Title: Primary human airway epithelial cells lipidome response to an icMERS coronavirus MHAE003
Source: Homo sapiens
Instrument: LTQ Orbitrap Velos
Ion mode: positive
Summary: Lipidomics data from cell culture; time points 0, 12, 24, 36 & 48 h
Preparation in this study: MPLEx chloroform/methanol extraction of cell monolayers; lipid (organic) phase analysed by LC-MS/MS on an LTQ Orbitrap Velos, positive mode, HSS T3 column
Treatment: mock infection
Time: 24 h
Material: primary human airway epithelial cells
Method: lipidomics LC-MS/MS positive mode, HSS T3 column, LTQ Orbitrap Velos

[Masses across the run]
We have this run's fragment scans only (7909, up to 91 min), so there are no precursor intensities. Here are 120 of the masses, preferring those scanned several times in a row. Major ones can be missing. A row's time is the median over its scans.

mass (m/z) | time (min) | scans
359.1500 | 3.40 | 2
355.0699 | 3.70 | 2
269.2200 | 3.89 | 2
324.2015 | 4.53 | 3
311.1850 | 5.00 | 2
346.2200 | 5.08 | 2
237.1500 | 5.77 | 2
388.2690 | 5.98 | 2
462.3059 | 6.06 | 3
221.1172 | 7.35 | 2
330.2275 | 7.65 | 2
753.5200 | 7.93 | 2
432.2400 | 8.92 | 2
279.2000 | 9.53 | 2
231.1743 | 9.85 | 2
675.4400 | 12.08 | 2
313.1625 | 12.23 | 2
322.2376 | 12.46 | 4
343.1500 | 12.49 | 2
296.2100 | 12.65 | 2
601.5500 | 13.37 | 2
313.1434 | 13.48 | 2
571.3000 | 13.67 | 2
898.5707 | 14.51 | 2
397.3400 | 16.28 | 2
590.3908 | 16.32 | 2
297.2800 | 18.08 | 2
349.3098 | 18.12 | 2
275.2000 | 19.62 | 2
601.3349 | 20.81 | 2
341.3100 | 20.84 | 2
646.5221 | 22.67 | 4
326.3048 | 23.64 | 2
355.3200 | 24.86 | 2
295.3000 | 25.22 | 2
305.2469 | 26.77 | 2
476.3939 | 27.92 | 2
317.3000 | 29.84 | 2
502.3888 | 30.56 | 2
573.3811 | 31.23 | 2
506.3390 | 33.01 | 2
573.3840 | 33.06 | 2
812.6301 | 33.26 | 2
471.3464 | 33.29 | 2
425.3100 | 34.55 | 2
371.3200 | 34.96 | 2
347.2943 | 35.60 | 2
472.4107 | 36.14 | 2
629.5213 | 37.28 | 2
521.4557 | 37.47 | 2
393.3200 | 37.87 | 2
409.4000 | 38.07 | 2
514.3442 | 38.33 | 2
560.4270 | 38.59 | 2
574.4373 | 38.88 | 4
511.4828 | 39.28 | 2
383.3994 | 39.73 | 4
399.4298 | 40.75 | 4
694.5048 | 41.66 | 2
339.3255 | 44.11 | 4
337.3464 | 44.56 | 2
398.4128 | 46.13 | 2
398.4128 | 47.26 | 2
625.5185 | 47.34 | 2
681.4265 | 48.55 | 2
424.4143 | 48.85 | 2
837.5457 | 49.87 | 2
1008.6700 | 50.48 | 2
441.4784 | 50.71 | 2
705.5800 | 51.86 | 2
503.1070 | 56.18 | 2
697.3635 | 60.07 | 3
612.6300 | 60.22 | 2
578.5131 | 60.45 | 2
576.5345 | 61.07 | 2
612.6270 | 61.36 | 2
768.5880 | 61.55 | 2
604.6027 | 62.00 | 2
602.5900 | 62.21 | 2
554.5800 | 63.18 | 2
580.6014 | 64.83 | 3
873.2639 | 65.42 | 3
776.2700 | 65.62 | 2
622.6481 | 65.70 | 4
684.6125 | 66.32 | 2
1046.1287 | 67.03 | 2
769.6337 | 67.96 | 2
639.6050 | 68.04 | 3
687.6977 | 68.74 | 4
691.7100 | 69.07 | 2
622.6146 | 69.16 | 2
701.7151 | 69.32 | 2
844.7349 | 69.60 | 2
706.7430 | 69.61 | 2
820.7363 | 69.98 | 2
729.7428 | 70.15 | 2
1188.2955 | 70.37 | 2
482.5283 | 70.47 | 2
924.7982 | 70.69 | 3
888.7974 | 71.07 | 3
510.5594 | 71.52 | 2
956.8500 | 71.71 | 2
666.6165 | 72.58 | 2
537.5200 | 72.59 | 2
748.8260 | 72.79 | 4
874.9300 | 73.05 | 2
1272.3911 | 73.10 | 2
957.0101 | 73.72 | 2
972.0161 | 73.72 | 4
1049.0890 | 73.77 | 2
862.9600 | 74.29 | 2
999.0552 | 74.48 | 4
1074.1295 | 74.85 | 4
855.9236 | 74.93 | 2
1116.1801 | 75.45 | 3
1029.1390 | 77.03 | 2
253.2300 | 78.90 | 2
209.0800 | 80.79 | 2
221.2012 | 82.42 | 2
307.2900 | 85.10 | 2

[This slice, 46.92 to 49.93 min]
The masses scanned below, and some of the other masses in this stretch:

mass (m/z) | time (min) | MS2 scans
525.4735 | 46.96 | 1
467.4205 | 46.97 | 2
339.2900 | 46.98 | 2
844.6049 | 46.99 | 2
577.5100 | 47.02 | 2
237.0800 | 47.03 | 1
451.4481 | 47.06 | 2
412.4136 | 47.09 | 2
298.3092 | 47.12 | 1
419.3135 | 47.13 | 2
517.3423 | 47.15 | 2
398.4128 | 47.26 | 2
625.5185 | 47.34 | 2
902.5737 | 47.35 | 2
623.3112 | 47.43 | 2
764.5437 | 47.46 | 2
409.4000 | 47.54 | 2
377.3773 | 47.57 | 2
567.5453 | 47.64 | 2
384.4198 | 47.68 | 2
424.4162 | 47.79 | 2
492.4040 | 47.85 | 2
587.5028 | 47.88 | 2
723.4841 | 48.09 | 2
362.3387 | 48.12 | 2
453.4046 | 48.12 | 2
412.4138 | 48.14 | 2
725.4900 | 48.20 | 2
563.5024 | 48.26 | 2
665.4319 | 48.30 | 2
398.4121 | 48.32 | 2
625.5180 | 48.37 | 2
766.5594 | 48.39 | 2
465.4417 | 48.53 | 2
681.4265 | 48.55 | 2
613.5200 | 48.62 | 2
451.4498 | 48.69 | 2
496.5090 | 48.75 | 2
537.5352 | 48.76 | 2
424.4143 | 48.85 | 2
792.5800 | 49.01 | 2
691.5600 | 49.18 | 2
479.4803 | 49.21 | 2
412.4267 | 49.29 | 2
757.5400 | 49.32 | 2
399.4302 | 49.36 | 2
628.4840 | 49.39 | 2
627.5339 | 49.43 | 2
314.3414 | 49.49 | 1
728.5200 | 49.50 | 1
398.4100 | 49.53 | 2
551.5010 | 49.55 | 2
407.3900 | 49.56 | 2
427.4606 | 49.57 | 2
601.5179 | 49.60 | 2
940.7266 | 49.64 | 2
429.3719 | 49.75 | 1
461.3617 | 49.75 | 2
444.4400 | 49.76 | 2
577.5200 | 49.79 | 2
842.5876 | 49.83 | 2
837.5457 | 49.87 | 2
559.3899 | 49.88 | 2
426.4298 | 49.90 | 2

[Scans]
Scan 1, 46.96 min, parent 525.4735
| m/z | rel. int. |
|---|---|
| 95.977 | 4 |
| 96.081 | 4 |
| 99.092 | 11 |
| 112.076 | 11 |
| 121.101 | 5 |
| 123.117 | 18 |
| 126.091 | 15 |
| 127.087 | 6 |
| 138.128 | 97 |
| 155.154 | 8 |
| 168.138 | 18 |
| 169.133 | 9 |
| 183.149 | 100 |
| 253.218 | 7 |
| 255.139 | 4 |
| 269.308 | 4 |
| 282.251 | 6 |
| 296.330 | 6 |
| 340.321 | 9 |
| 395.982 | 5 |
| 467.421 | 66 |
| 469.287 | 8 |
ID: Fragments with one fitting formula: 155.154 C9H19N2+, 138.128 C9H16N+, 123.117 C9H15+, 121.101 C9H13+, 99.092 C5H11N2+. Ranked ion formulas (unconfirmed): C30H61N4O3+ 0.18. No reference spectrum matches.

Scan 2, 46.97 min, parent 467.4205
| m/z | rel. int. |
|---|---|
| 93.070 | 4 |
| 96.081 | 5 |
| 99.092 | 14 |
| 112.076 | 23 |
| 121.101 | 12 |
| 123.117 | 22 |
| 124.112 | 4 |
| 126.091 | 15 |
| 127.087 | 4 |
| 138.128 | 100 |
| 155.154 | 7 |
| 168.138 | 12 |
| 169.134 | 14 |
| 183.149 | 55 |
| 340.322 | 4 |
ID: Fragments: 183.149 C10H19N2O+, 138.128 C9H16N+, 126.091 C7H12NO+, 123.117 C9H15+, 112.076 C6H10NO+, 99.092 C5H11N2+. C28H55N2O3+; most likely C28H54N2O3 as [M+H]+. No structure assigned. Confidence 0.86. Likely class: Fatty Acyls.

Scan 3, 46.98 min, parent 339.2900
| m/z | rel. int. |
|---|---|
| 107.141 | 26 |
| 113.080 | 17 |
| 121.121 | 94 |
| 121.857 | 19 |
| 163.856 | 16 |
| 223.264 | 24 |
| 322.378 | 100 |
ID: The ion is C21H39O3+. A better scan would help confirm this. Some main peaks are unassigned, so the spectrum may be mixed.

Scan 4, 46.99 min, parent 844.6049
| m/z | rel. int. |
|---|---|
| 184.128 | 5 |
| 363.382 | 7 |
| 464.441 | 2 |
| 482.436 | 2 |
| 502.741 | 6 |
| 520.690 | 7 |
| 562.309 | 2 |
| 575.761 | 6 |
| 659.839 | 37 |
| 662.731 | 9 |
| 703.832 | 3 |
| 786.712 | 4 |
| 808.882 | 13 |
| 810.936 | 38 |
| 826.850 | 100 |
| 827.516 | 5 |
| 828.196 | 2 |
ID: Ion formula probably C46H87NO10P+. A better scan would help confirm this. Some main peaks are unassigned, so the spectrum may be mixed.

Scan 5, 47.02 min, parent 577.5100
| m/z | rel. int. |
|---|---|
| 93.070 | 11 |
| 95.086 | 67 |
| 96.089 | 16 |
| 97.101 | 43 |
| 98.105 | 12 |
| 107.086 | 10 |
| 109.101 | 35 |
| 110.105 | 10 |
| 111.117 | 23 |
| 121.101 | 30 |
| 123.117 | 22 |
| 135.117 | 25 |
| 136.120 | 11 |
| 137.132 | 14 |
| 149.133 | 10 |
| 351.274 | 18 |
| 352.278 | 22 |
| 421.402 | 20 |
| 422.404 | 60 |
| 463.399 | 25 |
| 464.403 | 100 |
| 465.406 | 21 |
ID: Fragments with one fitting formula: 135.117 C10H15+, 121.101 C9H13+, 109.101 C8H13+, 97.101 C7H13+, 95.086 C7H11+. Formula: undetermined. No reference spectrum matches.

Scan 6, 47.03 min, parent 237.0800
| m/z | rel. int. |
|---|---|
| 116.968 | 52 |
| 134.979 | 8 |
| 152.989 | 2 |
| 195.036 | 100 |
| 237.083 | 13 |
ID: Likely inorganic or metal-containing ion. Confidence 0.93.

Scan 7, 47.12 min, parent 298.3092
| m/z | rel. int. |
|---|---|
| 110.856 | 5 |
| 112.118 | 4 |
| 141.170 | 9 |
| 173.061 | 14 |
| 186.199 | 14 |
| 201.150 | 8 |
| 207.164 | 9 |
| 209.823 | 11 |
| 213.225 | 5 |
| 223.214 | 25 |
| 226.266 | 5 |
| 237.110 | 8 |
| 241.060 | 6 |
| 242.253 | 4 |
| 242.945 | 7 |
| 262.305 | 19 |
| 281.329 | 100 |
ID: Ion formula probably C19H40NO+. Some main peaks are unassigned, so the spectrum may be mixed.

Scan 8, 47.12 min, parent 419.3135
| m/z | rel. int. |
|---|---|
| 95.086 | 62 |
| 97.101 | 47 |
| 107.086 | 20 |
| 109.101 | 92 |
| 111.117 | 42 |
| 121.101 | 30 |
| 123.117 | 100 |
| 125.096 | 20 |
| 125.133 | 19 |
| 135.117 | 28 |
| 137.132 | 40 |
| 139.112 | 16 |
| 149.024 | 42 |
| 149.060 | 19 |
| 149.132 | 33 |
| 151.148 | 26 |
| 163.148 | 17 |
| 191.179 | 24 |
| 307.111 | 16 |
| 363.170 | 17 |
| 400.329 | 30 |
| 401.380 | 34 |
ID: Fragments with one fitting formula: 123.117 C9H15+, 111.117 C8H15+, 109.101 C8H13+, 97.101 C7H13+, 95.086 C7H11+. Ranked ion formulas (unconfirmed): C26H43O4+ 0.52. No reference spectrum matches.

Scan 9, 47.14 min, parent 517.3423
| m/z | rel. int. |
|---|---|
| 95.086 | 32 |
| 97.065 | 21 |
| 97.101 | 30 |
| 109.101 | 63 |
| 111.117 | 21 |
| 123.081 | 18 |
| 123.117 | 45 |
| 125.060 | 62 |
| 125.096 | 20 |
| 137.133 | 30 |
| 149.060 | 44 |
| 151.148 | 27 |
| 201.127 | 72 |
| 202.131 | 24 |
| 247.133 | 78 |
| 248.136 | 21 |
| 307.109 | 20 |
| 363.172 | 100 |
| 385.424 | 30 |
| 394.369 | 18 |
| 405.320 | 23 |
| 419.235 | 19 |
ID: Fragments with one fitting formula: 137.133 C10H17+, 123.117 C9H15+, 109.101 C8H13+, 97.101 C7H13+, 95.086 C7H11+. Ranked ion formulas (unconfirmed): C33H45N2O3+ 0.15. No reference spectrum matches.

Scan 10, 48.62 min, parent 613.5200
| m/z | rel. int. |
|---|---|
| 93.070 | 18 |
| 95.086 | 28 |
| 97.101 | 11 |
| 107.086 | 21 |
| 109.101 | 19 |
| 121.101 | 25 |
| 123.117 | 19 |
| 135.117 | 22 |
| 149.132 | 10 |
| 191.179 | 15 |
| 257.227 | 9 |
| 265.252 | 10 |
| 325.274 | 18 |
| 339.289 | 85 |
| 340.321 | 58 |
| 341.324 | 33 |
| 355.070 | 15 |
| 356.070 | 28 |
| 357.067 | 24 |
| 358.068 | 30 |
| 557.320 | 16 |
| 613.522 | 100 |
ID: Peaks explained: 339.289 C21H39O3+, 135.117 C10H15+, 121.101 C9H13+, 95.086 C7H11+. Ion formula probably C40H69O4+.

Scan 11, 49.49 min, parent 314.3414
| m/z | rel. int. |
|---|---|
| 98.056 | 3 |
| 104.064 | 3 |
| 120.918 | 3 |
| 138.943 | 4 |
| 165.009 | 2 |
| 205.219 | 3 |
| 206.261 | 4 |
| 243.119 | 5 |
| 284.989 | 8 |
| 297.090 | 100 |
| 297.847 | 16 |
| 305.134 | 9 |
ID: Ion formula probably C20H44NO+. A better scan would help confirm this. Some main peaks are unassigned, so the spectrum may be mixed.

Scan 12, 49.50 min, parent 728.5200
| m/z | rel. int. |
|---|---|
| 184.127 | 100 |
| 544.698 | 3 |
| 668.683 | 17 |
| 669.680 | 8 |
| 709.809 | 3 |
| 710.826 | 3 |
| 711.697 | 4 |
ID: Ion formula probably C40H75NO8P+. A better scan would help confirm this. Some main peaks are unassigned, so the spectrum may be mixed.

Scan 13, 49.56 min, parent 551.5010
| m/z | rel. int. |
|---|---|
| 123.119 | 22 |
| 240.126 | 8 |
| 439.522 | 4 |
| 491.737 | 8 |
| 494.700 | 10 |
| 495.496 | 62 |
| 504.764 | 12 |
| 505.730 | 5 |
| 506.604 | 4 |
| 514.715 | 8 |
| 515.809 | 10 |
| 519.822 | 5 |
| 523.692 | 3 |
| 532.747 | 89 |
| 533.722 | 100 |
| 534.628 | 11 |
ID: The ion is C35H67O4+. A better scan would help confirm this.

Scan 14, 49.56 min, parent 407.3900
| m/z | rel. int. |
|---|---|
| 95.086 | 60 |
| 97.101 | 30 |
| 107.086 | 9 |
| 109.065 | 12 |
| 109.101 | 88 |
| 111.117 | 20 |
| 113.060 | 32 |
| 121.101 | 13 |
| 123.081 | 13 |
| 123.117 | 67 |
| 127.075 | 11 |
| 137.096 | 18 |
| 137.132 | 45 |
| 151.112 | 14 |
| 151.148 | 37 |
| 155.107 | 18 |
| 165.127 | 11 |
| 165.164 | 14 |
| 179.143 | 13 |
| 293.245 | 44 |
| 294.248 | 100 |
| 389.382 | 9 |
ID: C27H51O2+; most likely C27H50O2 as [M+H]+. No structure assigned. A better scan would help confirm this. Confidence 0.78.

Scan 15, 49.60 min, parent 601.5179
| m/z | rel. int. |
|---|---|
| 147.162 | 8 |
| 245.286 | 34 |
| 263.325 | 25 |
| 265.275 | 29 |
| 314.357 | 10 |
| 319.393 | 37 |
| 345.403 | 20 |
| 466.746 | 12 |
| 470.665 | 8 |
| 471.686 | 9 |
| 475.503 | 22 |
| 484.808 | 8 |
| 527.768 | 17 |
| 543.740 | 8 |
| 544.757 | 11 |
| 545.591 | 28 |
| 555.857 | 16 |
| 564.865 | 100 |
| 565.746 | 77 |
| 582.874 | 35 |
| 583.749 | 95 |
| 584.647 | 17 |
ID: Ion formula probably C39H69O4+. A better scan would help confirm this. Some main peaks are unassigned, so the spectrum may be mixed.

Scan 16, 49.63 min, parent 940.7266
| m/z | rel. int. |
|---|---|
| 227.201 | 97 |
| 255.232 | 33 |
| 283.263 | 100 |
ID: [M+NH4]+ of C50H98O14; a weak lead is CCCCCCCCCCCCCCCC(=O)OCCOCCOCCOCCOCCOCCOCCOCCOCCOCCOCCOC(=O)CCCCCCCCCCC or something close to it. Confidence 0.63. Likely class: Glycerolipids.

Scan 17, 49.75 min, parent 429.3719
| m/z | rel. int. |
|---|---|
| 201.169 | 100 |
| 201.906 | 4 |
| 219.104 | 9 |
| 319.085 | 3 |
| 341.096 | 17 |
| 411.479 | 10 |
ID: Ion formula probably C29H49O2+. A better scan would help confirm this.

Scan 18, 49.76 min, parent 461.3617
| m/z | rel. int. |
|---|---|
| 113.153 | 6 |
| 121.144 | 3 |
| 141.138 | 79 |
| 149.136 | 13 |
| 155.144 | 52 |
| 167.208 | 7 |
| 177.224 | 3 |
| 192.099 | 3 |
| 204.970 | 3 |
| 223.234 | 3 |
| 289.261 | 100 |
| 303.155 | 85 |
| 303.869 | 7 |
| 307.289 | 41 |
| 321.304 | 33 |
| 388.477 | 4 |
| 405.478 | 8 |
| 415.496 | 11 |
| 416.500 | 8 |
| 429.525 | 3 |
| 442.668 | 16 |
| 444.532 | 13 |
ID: The ion is C29H49O4+. A better scan would help confirm this. Some main peaks are unassigned, so the spectrum may be mixed.

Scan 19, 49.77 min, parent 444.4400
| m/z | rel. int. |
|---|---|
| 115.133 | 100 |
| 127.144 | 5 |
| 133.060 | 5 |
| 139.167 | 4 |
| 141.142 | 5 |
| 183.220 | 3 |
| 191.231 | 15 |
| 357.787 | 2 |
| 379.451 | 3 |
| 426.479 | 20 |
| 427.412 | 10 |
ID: Ion formula probably C27H58NO3+. Some main peaks are unassigned, so the spectrum may be mixed.

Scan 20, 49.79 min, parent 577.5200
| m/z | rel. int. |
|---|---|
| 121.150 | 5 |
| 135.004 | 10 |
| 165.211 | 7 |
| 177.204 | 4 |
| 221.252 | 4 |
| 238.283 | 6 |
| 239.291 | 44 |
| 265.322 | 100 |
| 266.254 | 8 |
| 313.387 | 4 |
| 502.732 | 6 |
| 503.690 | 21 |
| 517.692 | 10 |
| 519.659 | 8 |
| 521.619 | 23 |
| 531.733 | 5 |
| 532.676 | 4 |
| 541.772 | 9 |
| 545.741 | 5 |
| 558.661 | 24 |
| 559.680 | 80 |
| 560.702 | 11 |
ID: The ion is C37H69O4+. A better scan would help confirm this.

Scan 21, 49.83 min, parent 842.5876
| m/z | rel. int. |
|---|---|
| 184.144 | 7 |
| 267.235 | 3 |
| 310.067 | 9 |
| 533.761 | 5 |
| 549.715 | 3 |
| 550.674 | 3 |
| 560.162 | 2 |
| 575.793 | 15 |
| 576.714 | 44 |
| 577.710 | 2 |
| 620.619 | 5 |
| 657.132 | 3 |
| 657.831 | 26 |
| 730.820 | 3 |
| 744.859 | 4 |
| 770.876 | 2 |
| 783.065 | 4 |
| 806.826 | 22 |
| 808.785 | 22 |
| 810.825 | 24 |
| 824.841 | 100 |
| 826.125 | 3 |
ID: Ion formula probably C46H85NO10P+. A better scan would help confirm this. Some main peaks are unassigned, so the spectrum may be mixed.

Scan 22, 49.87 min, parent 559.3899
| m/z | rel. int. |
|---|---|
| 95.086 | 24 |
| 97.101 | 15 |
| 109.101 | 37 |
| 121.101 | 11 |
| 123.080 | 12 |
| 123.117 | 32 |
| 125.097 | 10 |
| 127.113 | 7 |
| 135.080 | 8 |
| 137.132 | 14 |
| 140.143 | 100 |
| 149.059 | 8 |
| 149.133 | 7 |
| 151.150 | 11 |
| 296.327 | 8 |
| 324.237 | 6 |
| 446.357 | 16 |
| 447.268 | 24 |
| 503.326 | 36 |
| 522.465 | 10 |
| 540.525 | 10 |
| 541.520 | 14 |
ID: Fragments with one fitting formula: 140.143 C9H18N+, 123.117 C9H15+, 109.101 C8H13+, 97.101 C7H13+, 95.086 C7H11+. Formula: undetermined. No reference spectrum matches.

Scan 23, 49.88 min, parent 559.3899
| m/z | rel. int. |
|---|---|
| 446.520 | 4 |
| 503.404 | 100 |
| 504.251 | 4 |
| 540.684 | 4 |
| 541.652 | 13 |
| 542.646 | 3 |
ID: Ranked ion formulas (unconfirmed): C34H56O4P+ 0.10. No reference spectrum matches.

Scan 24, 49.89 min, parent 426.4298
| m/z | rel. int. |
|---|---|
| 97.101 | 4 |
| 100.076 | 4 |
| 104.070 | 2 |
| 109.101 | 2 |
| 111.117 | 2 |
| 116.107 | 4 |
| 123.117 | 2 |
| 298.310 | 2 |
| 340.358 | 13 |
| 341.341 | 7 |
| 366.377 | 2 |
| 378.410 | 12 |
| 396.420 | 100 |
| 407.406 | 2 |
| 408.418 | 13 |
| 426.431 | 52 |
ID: Mass differences fit CH2O to 396.420. Assigned ions: 408.418 C27H54NO+, 396.420 C26H54NO+, 378.410 C26H52N+, 340.358 C22H46NO+. A weak lead: SPB 27:1;O2, C27H55NO2, [M+H]+. Confidence 0.58.

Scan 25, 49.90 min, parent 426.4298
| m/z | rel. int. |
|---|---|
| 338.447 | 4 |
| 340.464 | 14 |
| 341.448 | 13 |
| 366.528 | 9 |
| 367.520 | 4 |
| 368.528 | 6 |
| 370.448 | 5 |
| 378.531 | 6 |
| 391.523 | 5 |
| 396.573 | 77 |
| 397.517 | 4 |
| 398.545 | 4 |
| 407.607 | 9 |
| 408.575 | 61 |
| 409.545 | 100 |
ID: Ion formula probably C27H56NO2+. Some main peaks are unassigned, so the spectrum may be mixed.

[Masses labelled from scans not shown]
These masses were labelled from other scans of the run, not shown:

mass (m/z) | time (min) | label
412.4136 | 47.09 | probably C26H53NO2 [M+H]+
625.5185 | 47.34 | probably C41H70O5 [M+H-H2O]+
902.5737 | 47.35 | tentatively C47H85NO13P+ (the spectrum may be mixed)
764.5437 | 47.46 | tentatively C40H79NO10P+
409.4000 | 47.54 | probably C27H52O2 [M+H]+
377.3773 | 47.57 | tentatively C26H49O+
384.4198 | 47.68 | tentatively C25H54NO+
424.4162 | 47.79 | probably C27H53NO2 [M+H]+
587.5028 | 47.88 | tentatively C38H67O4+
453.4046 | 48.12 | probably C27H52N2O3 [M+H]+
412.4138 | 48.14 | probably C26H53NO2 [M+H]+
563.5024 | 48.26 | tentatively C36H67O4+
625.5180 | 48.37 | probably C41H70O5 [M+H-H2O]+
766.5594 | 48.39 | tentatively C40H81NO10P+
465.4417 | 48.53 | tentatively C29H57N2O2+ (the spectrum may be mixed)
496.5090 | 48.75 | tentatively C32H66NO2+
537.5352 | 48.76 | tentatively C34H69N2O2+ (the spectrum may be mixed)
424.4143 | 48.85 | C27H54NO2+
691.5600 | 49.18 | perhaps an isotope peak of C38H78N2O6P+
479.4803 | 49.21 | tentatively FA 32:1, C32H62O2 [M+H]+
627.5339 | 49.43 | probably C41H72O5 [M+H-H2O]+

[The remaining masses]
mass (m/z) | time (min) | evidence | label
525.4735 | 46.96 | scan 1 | unknown
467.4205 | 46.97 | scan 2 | probably C28H54N2O3 [M+H]+
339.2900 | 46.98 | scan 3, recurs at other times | probably C21H39O3+ (the spectrum may be mixed) (perhaps background, or a peak's tail)
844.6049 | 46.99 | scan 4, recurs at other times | tentatively C46H87NO10P+ (the spectrum may be mixed) (perhaps background, or a peak's tail)
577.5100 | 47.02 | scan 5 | unknown
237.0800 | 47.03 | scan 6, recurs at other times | probably an inorganic or metal-containing ion (perhaps background, or a peak's tail)
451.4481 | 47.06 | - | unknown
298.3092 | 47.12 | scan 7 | tentatively C19H40NO+ (the spectrum may be mixed)
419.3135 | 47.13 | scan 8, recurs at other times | unknown (perhaps background, or a peak's tail)
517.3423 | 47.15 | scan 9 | unknown
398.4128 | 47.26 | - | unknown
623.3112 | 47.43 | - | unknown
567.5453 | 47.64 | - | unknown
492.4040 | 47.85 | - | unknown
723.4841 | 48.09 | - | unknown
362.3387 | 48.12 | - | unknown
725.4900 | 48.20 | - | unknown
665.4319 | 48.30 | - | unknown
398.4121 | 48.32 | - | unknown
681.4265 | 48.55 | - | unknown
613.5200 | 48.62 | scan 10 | tentatively C40H69O4+
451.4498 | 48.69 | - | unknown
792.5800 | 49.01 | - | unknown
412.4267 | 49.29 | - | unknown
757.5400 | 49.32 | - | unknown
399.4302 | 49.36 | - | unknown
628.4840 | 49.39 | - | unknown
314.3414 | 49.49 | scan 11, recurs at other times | tentatively C20H44NO+ (the spectrum may be mixed) (perhaps background, or a peak's tail)
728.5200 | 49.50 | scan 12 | tentatively C40H75NO8P+ (the spectrum may be mixed)
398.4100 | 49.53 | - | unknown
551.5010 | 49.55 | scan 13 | probably C35H67O4+
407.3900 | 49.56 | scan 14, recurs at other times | probably C27H50O2 [M+H]+ (perhaps background, or a peak's tail)
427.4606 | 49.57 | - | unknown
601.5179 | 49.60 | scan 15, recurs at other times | tentatively C39H69O4+ (the spectrum may be mixed) (perhaps background, or a peak's tail)
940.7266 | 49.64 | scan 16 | tentatively CCCCCCCCCCCCCCCC(=O)OCCOCCOCCOCCOCCOCCOCCOCCOCCOCCOCCOC(=O)CCCCCCCCCCC or an isomer, C50H98O14 [M+NH4]+, usually a lab contaminant
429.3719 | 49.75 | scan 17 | tentatively C29H49O2+
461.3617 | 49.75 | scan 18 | probably C29H49O4+ (the spectrum may be mixed)
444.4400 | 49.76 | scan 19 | tentatively C27H58NO3+ (the spectrum may be mixed)
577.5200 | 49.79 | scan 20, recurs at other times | probably C37H69O4+ (perhaps background, or a peak's tail)
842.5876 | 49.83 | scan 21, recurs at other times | tentatively C46H85NO10P+ (the spectrum may be mixed) (perhaps background, or a peak's tail)
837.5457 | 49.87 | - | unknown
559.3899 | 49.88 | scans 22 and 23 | unknown
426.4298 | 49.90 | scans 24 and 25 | tentatively SPB 27:1;O2, C27H55NO2 [M+H]+